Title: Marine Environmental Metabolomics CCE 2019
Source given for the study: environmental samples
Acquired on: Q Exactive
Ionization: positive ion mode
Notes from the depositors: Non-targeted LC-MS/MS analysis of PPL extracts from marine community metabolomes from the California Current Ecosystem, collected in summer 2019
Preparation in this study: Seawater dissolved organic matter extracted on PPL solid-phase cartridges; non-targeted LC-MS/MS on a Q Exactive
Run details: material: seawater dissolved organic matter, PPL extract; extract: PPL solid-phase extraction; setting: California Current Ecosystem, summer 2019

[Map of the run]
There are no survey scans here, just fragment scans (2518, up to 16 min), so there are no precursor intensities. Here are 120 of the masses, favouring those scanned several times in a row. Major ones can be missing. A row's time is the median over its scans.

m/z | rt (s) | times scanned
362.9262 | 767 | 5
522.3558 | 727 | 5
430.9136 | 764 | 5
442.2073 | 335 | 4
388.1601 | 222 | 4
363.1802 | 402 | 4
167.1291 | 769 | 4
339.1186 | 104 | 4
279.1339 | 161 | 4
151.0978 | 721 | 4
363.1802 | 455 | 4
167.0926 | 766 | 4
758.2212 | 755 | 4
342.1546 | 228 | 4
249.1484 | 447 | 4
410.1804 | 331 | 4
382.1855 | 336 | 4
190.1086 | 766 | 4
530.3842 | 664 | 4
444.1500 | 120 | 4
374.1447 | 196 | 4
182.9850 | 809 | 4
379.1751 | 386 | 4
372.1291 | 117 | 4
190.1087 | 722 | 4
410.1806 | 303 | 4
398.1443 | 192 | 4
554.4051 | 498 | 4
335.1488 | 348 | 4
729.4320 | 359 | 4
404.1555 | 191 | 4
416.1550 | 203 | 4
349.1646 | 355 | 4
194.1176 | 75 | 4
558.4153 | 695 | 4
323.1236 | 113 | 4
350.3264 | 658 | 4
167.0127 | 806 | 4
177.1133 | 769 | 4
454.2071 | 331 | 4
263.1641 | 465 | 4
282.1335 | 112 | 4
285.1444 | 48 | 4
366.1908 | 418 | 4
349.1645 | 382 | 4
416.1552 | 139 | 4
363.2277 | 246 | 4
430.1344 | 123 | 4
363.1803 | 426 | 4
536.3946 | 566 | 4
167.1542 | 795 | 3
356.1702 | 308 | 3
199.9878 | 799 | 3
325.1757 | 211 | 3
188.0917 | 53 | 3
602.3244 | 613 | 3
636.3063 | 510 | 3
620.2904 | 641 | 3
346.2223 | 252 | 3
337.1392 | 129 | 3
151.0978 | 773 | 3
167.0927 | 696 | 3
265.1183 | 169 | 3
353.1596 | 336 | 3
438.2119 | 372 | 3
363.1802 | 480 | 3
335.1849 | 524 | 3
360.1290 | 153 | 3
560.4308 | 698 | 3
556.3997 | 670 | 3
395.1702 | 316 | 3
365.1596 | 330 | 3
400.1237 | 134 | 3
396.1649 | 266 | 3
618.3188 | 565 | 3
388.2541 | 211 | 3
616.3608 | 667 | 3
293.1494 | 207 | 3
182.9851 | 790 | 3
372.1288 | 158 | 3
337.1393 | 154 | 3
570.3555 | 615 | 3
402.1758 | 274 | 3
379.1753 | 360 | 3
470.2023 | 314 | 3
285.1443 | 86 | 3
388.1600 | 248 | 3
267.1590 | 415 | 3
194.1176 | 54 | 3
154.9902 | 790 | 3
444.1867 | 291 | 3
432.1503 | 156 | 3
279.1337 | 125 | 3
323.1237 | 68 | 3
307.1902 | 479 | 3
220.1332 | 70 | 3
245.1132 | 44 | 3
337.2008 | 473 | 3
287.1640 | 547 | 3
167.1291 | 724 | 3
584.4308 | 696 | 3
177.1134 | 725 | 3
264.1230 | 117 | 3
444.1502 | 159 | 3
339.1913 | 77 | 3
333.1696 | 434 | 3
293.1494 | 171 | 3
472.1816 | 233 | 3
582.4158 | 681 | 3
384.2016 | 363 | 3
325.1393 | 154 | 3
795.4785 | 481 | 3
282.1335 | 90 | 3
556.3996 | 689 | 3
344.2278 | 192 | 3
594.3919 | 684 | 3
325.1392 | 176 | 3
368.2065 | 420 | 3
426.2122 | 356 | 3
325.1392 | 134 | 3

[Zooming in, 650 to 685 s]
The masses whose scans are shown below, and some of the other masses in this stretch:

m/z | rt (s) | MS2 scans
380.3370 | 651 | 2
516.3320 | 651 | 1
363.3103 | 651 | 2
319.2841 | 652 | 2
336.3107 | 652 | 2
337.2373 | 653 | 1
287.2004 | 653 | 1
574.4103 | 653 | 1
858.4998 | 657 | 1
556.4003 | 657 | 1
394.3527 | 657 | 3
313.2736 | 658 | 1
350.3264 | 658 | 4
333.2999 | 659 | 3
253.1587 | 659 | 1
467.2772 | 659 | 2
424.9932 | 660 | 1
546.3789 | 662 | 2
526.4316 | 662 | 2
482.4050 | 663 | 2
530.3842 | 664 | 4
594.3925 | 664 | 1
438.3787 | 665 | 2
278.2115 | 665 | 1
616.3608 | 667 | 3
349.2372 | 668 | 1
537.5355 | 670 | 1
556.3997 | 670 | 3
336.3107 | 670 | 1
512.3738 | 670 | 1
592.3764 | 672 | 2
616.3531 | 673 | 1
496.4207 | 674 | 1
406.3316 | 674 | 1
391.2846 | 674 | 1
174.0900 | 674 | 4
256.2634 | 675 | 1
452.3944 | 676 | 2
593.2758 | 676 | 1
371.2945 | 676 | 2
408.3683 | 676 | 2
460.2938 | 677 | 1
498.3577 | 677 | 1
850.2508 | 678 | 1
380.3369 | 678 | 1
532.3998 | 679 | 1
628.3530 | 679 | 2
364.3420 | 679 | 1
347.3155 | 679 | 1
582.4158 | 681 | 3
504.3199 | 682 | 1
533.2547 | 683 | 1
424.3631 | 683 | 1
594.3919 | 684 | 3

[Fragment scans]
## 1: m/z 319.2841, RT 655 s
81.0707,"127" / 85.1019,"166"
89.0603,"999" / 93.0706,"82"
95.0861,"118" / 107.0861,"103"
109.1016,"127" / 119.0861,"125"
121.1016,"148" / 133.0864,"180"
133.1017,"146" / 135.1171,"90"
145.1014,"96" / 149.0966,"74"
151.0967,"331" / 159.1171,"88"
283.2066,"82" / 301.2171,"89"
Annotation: Tentative composition C18H39O4+. Estimated probability 0.63.
Ranked candidates for C18H38O4 [M+H]+:
Triethylene Glycol Monododecyl Ether, CCCCCCCCCCCCOCCOCCOCCO (18%)
2-[2-[2-(5-methylundecoxy)ethoxy]ethoxy]ethanol, CCCCCCC(C)CCCCOCCOCCOCCO (3%)
something else (79%)
Peak assignments:
151.0967 C6H15O4+
135.1171 C10H15+
121.1016 C9H13+
119.0861 C9H11+
109.1016 C8H13+
107.0861 C8H11+
95.0861 C7H11+
93.0706 C7H9+
85.1019 C6H13+
81.0707 C6H9+

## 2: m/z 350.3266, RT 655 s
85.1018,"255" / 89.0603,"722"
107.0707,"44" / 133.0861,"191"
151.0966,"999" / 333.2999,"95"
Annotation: Tentatively 2-[2-(2-tridecoxyethoxy)ethoxy]ethanol, CCCCCCCCCCCCCOCCOCCOCCO or a related isomer (C19H40O4, [M+NH4]+). Estimated probability 0.57.
Peak assignments:
333.2999 C19H41O4+
151.0966 C6H15O4+
107.0707 C4H11O3+
85.1018 C6H13+

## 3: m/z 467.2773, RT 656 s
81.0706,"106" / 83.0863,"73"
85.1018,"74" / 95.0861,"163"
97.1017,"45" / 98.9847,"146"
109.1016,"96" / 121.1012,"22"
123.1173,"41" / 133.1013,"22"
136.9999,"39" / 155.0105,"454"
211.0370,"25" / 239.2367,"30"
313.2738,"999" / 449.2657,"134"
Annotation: Tentative composition C22H44O8P+. Estimated probability 0.81.
Peak assignments:
313.2738 C19H37O3+
155.0105 C3H8O5P+
123.1173 C9H15+
109.1016 C8H13+
98.9847 H4O4P+
97.1017 C7H13+
95.0861 C7H11+
85.1018 C6H13+
83.0863 C6H11+
81.0706 C6H9+

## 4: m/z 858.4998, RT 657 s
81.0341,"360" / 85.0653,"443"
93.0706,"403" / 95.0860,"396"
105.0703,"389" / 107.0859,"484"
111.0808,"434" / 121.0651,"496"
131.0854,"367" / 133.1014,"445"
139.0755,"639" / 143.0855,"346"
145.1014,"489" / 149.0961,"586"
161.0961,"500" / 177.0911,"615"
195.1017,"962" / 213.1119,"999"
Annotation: Likely formula C47H68O13 ([M+NH4]+, ion C47H72NO13+). Estimated probability 0.95.
Peak assignments:
213.1119 C11H17O4+
195.1017 C11H15O3+
177.0911 C11H13O2+
161.0961 C11H13O+
149.0961 C10H13O+
143.0855 C11H11+
139.0755 C8H11O2+
131.0854 C10H11+
121.0651 C8H9O+
111.0808 C7H11O+
107.0859 C8H11+
105.0703 C8H9+
95.0860 C7H11+
93.0706 C7H9+
85.0653 C5H9O+
81.0341 C5H5O+

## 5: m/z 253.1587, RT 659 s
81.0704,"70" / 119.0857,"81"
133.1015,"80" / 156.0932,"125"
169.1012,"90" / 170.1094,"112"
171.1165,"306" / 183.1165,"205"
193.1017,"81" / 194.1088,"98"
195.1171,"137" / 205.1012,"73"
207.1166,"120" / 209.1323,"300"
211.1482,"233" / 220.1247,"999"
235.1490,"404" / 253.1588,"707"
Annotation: The ion is C18H21O+. Estimated probability 0.99.
Peak assignments:
253.1588 C18H21O+ precursor
235.1490 C18H19+
220.1247 C17H16+•
211.1482 C16H19+
209.1323 C16H17+
207.1166 C16H15+
205.1012 C16H13+
195.1171 C15H15+
193.1017 C15H13+
183.1165 C14H15+
171.1165 C13H15+
170.1094 C13H14+•
169.1012 C13H13+
156.0932 C12H12+•
119.0857 C9H11+
81.0704 C6H9+

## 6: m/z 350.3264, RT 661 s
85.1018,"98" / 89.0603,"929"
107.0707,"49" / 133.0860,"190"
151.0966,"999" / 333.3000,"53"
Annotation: Tentatively 2-[2-(2-tridecoxyethoxy)ethoxy]ethanol, CCCCCCCCCCCCCOCCOCCOCCO or a related isomer (C19H40O4, [M+NH4]+). Estimated probability 0.50.
Peak assignments:
333.3000 C19H41O4+
151.0966 C6H15O4+
107.0707 C4H11O3+
85.1018 C6H13+

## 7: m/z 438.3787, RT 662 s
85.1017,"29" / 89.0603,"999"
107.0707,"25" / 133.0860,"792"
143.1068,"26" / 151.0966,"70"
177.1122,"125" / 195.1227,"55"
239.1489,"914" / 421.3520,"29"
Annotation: Likely formula C23H48O6 ([M+NH4]+, ion C23H52NO6+). Estimated probability 0.89.
Ranked candidates for C23H48O6 [M+NH4]+:
2-[2-[2-[2-(2-tridecoxyethoxy)ethoxy]ethoxy]ethoxy]ethanol, CCCCCCCCCCCCCOCCOCCOCCOCCOCCO (20%)
CCCCCCCCCCCC(C)OCCOCCOCCOCCOCCO (in silico) (11%)
something else (69%)
Peak assignments:
239.1489 C10H23O6+
195.1227 C8H19O5+
151.0966 C6H15O4+

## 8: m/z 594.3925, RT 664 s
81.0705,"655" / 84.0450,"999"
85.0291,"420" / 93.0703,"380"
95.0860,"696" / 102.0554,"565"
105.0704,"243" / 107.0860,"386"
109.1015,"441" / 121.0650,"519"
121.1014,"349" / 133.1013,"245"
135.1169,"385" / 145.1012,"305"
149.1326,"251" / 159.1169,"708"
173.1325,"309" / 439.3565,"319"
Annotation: Tentative formulas, best first: C33H57NO6P+ 0.23. Fragments with one fitting formula: 173.1325 C13H17+, 149.1326 C11H17+, 135.1169 C10H15+, 121.1014 C9H13+, 121.0650 C8H9O+, 109.1015 C8H13+, 107.0860 C8H11+, 105.0704 C8H9+, 102.0554 C4H8NO2+, 95.0860 C7H11+, 93.0703 C7H9+, 85.0291 C4H5O2+, 84.0450 C4H6NO+, 81.0705 C6H9+.

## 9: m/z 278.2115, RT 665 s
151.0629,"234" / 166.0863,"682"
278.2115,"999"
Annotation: [M+H]+ of C17H27NO2: 2-Ethylhexyl 4-(dimethylamino)benzoate, CCCCC(CC)COC(=O)c1ccc(N(C)C)cc1. Estimated probability 0.93.
Ranked candidates for C17H27NO2 [M+H]+:
2-Ethylhexyl 4-(dimethylamino)benzoate, CCCCC(CC)COC(=O)c1ccc(N(C)C)cc1 (93%)
something else (7%)
Peak assignments:
278.2115 C17H28NO2+ precursor
166.0863 C9H12NO2+
151.0629 C8H9NO2+•

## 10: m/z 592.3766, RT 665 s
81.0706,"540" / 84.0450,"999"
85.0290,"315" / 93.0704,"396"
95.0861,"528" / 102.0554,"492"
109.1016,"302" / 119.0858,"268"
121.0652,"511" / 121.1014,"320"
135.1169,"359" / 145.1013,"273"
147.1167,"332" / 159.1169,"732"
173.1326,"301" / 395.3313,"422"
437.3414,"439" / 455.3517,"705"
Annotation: Fragments with one fitting formula: 173.1326 C13H17+, 135.1169 C10H15+, 121.1014 C9H13+, 121.0652 C8H9O+, 119.0858 C9H11+, 109.1016 C8H13+, 102.0554 C4H8NO2+, 95.0861 C7H11+, 93.0704 C7H9+, 85.0290 C4H5O2+, 84.0450 C4H6NO+, 81.0706 C6H9+.

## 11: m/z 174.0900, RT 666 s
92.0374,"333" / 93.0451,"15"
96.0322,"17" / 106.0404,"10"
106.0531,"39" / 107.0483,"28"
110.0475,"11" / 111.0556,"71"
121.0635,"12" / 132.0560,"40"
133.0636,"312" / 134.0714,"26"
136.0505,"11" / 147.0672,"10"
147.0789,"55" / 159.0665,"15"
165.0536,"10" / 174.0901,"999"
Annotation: Mass differences fit HCN to 147.0789. Fragments with one fitting formula: 134.0714 C7H8N3+, 132.0560 C7H6N3+.

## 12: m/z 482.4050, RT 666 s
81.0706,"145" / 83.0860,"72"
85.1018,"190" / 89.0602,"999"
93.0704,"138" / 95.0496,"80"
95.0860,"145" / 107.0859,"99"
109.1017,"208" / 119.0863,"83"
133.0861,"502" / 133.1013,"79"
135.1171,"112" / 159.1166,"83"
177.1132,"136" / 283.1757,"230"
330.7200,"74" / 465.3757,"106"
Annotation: Likely formula C25H52O7 ([M+NH4]+, ion C25H56NO7+). Estimated probability 0.79.
Ranked candidates for C25H52O7 [M+NH4]+:
CCCCCCCCCCCCCOCCOCCOCCOCCOCCOCCO (13%)
CCCCCCCCCCCC(C)OCCOCCOCCOCCOCCOCCO (in silico) (7%)
something else (80%)
Peak assignments:
283.1757 C12H27O7+
135.1171 C10H15+
119.0863 C9H11+
109.1017 C8H13+
107.0859 C8H11+
95.0860 C7H11+
95.0496 C6H7O+
93.0704 C7H9+
85.1018 C6H13+
83.0860 C6H11+
81.0706 C6H9+

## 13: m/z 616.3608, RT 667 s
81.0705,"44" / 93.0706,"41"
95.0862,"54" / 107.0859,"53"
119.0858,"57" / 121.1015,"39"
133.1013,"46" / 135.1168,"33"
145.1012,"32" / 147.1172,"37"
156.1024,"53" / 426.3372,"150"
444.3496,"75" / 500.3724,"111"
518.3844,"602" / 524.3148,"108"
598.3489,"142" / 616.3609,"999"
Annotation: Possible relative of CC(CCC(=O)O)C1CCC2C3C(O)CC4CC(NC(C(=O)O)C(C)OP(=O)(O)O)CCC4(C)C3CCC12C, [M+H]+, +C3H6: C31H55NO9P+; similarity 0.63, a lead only. Tentative formulas, best first: C31H55NO9P+ 0.85. If right, neutral C31H54NO9P, [M+H]+. Assuming C31H55NO9P+: fragments: 524.3148 C28H47NO6P+, 518.3844 C31H52NO5+, 444.3496 C28H46NO3+, 426.3372 C28H44NO2+, 156.1024 C8H14NO2+, 147.1172 C11H15+, 135.1168 C10H15+, 121.1015 C9H13+, 119.0858 C9H11+, 107.0859 C8H11+, 95.0862 C7H11+, 93.0706 C7H9+, 81.0705 C6H9+. Mass differences fit H3PO4 to 518.3844.

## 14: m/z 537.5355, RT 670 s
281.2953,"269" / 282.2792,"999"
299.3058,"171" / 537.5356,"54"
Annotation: [M+H]+ of C34H68N2O2; probably N-[2-(hexadecanoylamino)ethyl]hexadecanamide, CCCCCCCCCCCCCCCC(=O)NCCNC(=O)CCCCCCCCCCCCCCC or a near isomer. Estimated probability 0.73.
Peak assignments:
537.5356 C34H69N2O2+ precursor
299.3058 C18H39N2O+
282.2792 C18H36NO+
281.2953 C18H37N2+

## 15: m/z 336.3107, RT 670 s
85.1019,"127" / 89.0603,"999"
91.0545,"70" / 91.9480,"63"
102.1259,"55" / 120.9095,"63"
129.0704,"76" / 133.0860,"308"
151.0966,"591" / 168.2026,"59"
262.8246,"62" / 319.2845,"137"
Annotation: [M+NH4]+ of C18H38O4; probably Triethylene Glycol Monododecyl Ether, CCCCCCCCCCCCOCCOCCOCCO or a near isomer. Estimated probability 0.70.
Peak assignments:
319.2845 C18H39O4+
151.0966 C6H15O4+
91.0545 C7H7+
85.1019 C6H13+

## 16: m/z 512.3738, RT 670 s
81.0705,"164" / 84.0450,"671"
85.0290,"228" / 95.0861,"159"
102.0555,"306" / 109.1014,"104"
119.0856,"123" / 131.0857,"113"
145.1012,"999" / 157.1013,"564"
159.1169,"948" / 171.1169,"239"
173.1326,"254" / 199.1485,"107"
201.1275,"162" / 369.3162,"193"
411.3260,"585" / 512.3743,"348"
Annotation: The ion is C32H50NO4+. Estimated probability 0.98.
Peak assignments:
512.3743 C32H50NO4+ precursor
411.3260 C28H43O2+
369.3162 C26H41O+
201.1275 C14H17O+
199.1485 C15H19+
173.1326 C13H17+
171.1169 C13H15+
157.1013 C12H13+
131.0857 C10H11+
119.0856 C9H11+
109.1014 C8H13+
102.0555 C4H8NO2+
95.0861 C7H11+
85.0290 C4H5O2+
84.0450 C4H6NO+
81.0705 C6H9+

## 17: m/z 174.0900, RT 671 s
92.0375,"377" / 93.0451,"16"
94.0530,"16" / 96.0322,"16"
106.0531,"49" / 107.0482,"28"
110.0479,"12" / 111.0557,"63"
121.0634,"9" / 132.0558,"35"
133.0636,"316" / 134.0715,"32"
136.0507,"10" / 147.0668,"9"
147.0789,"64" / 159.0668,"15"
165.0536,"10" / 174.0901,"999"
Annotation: Mass differences fit HCN to 147.0789. Fragments with one fitting formula: 134.0715 C7H8N3+, 132.0558 C7H6N3+.

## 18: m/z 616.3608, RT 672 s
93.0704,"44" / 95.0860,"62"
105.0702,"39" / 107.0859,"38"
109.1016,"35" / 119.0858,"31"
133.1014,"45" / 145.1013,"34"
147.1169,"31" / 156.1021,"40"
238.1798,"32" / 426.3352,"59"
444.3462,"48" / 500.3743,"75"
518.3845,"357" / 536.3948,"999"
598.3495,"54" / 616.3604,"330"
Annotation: Tentative formulas, best first: C33H55KNO7+ 0.09. Mass differences fit H3PO4 to 518.3845. Fragments with one fitting formula: 95.0860 C7H11+.

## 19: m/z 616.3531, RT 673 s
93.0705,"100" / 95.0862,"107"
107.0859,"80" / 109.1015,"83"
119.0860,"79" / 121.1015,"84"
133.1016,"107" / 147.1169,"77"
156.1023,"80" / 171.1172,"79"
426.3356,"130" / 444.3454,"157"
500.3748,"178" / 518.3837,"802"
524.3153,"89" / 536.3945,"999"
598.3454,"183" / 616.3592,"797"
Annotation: Mass differences fit H2O to 598.3454. Fragments with one fitting formula: 171.1172 C13H15+, 156.1023 C8H14NO2+, 147.1169 C11H15+, 121.1015 C9H13+, 119.0860 C9H11+, 109.1015 C8H13+, 107.0859 C8H11+, 95.0862 C7H11+, 93.0705 C7H9+.

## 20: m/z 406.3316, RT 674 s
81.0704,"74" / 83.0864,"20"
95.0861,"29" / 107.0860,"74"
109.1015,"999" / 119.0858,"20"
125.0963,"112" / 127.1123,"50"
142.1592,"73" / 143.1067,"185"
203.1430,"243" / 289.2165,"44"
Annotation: Likely formula C25H40O3 ([M+NH4]+, ion C25H44NO3+). Estimated probability 0.86.
Peak assignments:
289.2165 C19H29O2+
203.1430 C14H19O+
143.1067 C8H15O2+
127.1123 C8H15O+
125.0963 C8H13O+
109.1015 C8H13+
107.0860 C8H11+
81.0704 C6H9+

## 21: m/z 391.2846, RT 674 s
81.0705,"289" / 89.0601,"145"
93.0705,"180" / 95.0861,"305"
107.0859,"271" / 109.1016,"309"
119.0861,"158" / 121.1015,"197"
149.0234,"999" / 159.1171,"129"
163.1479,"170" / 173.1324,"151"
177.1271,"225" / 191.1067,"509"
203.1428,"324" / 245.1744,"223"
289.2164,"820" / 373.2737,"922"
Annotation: The ion is C24H39O4+. Estimated probability 0.99.
Peak assignments:
373.2737 C24H37O3+
289.2164 C19H29O2+
203.1428 C14H19O+
191.1067 C12H15O2+
177.1271 C12H17O+
173.1324 C13H17+
163.1479 C12H19+
149.0234 C8H5O3+
121.1015 C9H13+
119.0861 C9H11+
109.1016 C8H13+
107.0859 C8H11+
95.0861 C7H11+
93.0705 C7H9+
81.0705 C6H9+

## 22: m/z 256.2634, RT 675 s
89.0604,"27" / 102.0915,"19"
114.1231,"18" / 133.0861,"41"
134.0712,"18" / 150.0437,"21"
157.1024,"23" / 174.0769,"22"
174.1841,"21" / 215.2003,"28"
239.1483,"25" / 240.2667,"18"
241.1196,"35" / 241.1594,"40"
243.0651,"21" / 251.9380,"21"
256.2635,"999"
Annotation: The ion is C16H34NO+. This scan alone may not settle the call.

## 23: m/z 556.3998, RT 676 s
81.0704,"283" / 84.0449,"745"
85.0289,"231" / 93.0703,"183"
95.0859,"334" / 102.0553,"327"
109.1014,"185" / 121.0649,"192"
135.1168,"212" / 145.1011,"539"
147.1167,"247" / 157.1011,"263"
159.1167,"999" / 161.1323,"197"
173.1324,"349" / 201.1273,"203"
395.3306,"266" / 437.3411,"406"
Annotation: Likely formula C34H53NO5 ([M+H]+, ion C34H54NO5+). Estimated probability 0.86.
Peak assignments:
201.1273 C14H17O+
173.1324 C13H17+
161.1323 C12H17+
157.1011 C12H13+
147.1167 C11H15+
135.1168 C10H15+
121.0649 C8H9O+
109.1014 C8H13+
102.0553 C4H8NO2+
95.0859 C7H11+
93.0703 C7H9+
85.0289 C4H5O2+
84.0449 C4H6NO+
81.0704 C6H9+

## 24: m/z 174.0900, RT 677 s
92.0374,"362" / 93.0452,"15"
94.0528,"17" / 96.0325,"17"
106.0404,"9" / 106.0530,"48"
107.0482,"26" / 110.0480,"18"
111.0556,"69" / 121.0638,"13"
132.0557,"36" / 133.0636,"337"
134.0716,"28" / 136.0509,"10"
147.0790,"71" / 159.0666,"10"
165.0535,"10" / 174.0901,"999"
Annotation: Mass differences fit HCN to 147.0790. Fragments with one fitting formula: 134.0716 C7H8N3+, 132.0557 C7H6N3+.

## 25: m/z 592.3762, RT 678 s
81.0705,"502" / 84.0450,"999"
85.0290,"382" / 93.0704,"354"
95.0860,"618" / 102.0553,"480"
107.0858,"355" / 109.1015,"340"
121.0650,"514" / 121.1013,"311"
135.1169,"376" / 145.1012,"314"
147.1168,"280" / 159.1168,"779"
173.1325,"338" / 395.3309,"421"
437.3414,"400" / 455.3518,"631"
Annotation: Tentative formulas, best first: C33H55NO6P+ 0.61. Assuming C33H55NO6P+: fragments: 173.1325 C13H17+, 147.1168 C11H15+, 135.1169 C10H15+, 121.1013 C9H13+, 121.0650 C8H9O+, 109.1015 C8H13+, 107.0858 C8H11+, 102.0553 C4H8NO2+, 95.0860 C7H11+, 93.0704 C7H9+, 85.0290 C4H5O2+, 84.0450 C4H6NO+, 81.0705 C6H9+.

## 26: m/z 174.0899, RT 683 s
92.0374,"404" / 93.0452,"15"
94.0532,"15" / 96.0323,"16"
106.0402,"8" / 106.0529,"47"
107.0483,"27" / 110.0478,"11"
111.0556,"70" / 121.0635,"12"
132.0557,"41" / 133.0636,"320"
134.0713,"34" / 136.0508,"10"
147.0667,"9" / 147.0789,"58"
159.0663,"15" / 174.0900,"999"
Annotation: Mass differences fit HCN to 147.0789. Fragments with one fitting formula: 134.0713 C7H8N3+, 132.0557 C7H6N3+.

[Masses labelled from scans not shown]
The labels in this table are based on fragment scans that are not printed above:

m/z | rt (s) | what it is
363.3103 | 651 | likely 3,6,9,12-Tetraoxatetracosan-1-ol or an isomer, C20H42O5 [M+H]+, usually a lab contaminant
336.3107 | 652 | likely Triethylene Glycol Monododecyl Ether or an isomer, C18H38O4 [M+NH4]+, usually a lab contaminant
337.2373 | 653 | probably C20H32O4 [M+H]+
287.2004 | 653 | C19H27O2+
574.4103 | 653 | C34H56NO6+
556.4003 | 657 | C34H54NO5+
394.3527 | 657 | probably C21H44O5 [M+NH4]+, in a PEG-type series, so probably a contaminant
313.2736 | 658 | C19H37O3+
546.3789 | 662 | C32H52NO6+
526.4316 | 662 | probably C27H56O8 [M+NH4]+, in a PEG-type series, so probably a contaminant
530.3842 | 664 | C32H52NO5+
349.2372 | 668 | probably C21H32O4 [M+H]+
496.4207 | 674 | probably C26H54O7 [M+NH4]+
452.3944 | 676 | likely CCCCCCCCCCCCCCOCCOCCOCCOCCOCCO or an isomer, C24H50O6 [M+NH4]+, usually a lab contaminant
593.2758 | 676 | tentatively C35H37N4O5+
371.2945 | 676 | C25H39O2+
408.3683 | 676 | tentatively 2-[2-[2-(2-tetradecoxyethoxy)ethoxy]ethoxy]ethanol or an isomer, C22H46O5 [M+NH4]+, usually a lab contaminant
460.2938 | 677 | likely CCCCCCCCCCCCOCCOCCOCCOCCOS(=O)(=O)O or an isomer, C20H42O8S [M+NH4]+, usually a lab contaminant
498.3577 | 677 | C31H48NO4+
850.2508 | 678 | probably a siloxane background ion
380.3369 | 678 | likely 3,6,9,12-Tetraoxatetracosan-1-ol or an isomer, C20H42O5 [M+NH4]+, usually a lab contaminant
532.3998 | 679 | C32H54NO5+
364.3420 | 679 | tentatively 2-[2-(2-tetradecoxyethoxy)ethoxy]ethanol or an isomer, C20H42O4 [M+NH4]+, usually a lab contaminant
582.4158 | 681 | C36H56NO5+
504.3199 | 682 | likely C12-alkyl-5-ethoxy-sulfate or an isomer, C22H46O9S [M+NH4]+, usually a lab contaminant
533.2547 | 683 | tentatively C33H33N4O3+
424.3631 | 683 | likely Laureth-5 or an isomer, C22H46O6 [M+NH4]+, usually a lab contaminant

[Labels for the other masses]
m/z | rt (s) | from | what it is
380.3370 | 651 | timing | probably [M+NH4]+ of the molecule that gives 363.3103 (likely 3,6,9,12-Tetraoxatetracosan-1-ol or an isomer), usually a lab contaminant
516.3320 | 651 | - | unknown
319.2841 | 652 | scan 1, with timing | probably [M+H]+ of the molecule that gives 336.3107 (likely Triethylene Glycol Monododecyl Ether or an isomer), usually a lab contaminant
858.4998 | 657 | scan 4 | probably C47H68O13 [M+NH4]+
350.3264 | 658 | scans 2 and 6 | tentatively 2-[2-(2-tridecoxyethoxy)ethoxy]ethanol or an isomer, C19H40O4 [M+NH4]+, usually a lab contaminant
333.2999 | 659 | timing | probably [M+H]+ of the molecule that gives 350.3264 (tentatively 2-[2-(2-tridecoxyethoxy)ethoxy]ethanol or an isomer), usually a lab contaminant
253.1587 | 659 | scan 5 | C18H21O+
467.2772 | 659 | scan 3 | tentatively C22H44O8P+
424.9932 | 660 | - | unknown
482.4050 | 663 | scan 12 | probably C25H52O7 [M+NH4]+, in a PEG-type series, so probably a contaminant
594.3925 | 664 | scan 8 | unknown
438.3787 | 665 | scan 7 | probably C23H48O6 [M+NH4]+, in a PEG-type series, so probably a contaminant
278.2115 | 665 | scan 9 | 2-Ethylhexyl 4-(dimethylamino)benzoate, C17H27NO2 [M+H]+
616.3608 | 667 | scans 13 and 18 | unknown
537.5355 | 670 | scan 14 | likely N-[2-(hexadecanoylamino)ethyl]hexadecanamide or an isomer, C34H68N2O2 [M+H]+, usually a lab contaminant
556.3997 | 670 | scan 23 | probably C34H53NO5 [M+H]+
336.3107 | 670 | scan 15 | likely Triethylene Glycol Monododecyl Ether or an isomer, C18H38O4 [M+NH4]+, usually a lab contaminant
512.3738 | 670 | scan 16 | C32H50NO4+
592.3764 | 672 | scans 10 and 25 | unknown
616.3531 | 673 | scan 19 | unknown
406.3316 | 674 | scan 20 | probably C25H40O3 [M+NH4]+
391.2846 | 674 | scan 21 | C24H39O4+
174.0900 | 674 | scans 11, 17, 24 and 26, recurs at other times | unknown (perhaps background, or a peak's tail)
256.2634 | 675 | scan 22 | probably C16H34NO+
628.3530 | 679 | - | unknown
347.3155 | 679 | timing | probably [M+H]+ of the molecule that gives 364.3420 (tentatively 2-[2-(2-tetradecoxyethoxy)ethoxy]ethanol or an isomer), usually a lab contaminant
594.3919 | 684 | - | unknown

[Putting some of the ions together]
- At 651 s, 2 masses probably come from one molecule, likely 3,6,9,12-Tetraoxatetracosan-1-ol or an isomer (C20H42O5), usually a lab contaminant: 363.3103 [M+H]+ and 380.3370 [M+NH4]+.
- At 652 s, 2 masses probably come from one molecule, likely Triethylene Glycol Monododecyl Ether or an isomer (C18H38O4), usually a lab contaminant: 336.3107 [M+NH4]+ and 319.2841 [M+H]+.
- At 658 s, 2 masses probably come from one molecule, tentatively 2-[2-(2-tridecoxyethoxy)ethoxy]ethanol or an isomer (C19H40O4), usually a lab contaminant: 350.3264 [M+NH4]+ and 333.2999 [M+H]+.
- At 679 s, 2 masses probably come from one molecule, tentatively 2-[2-(2-tetradecoxyethoxy)ethoxy]ethanol or an isomer (C20H42O4), usually a lab contaminant: 364.3420 [M+NH4]+ and 347.3155 [M+H]+.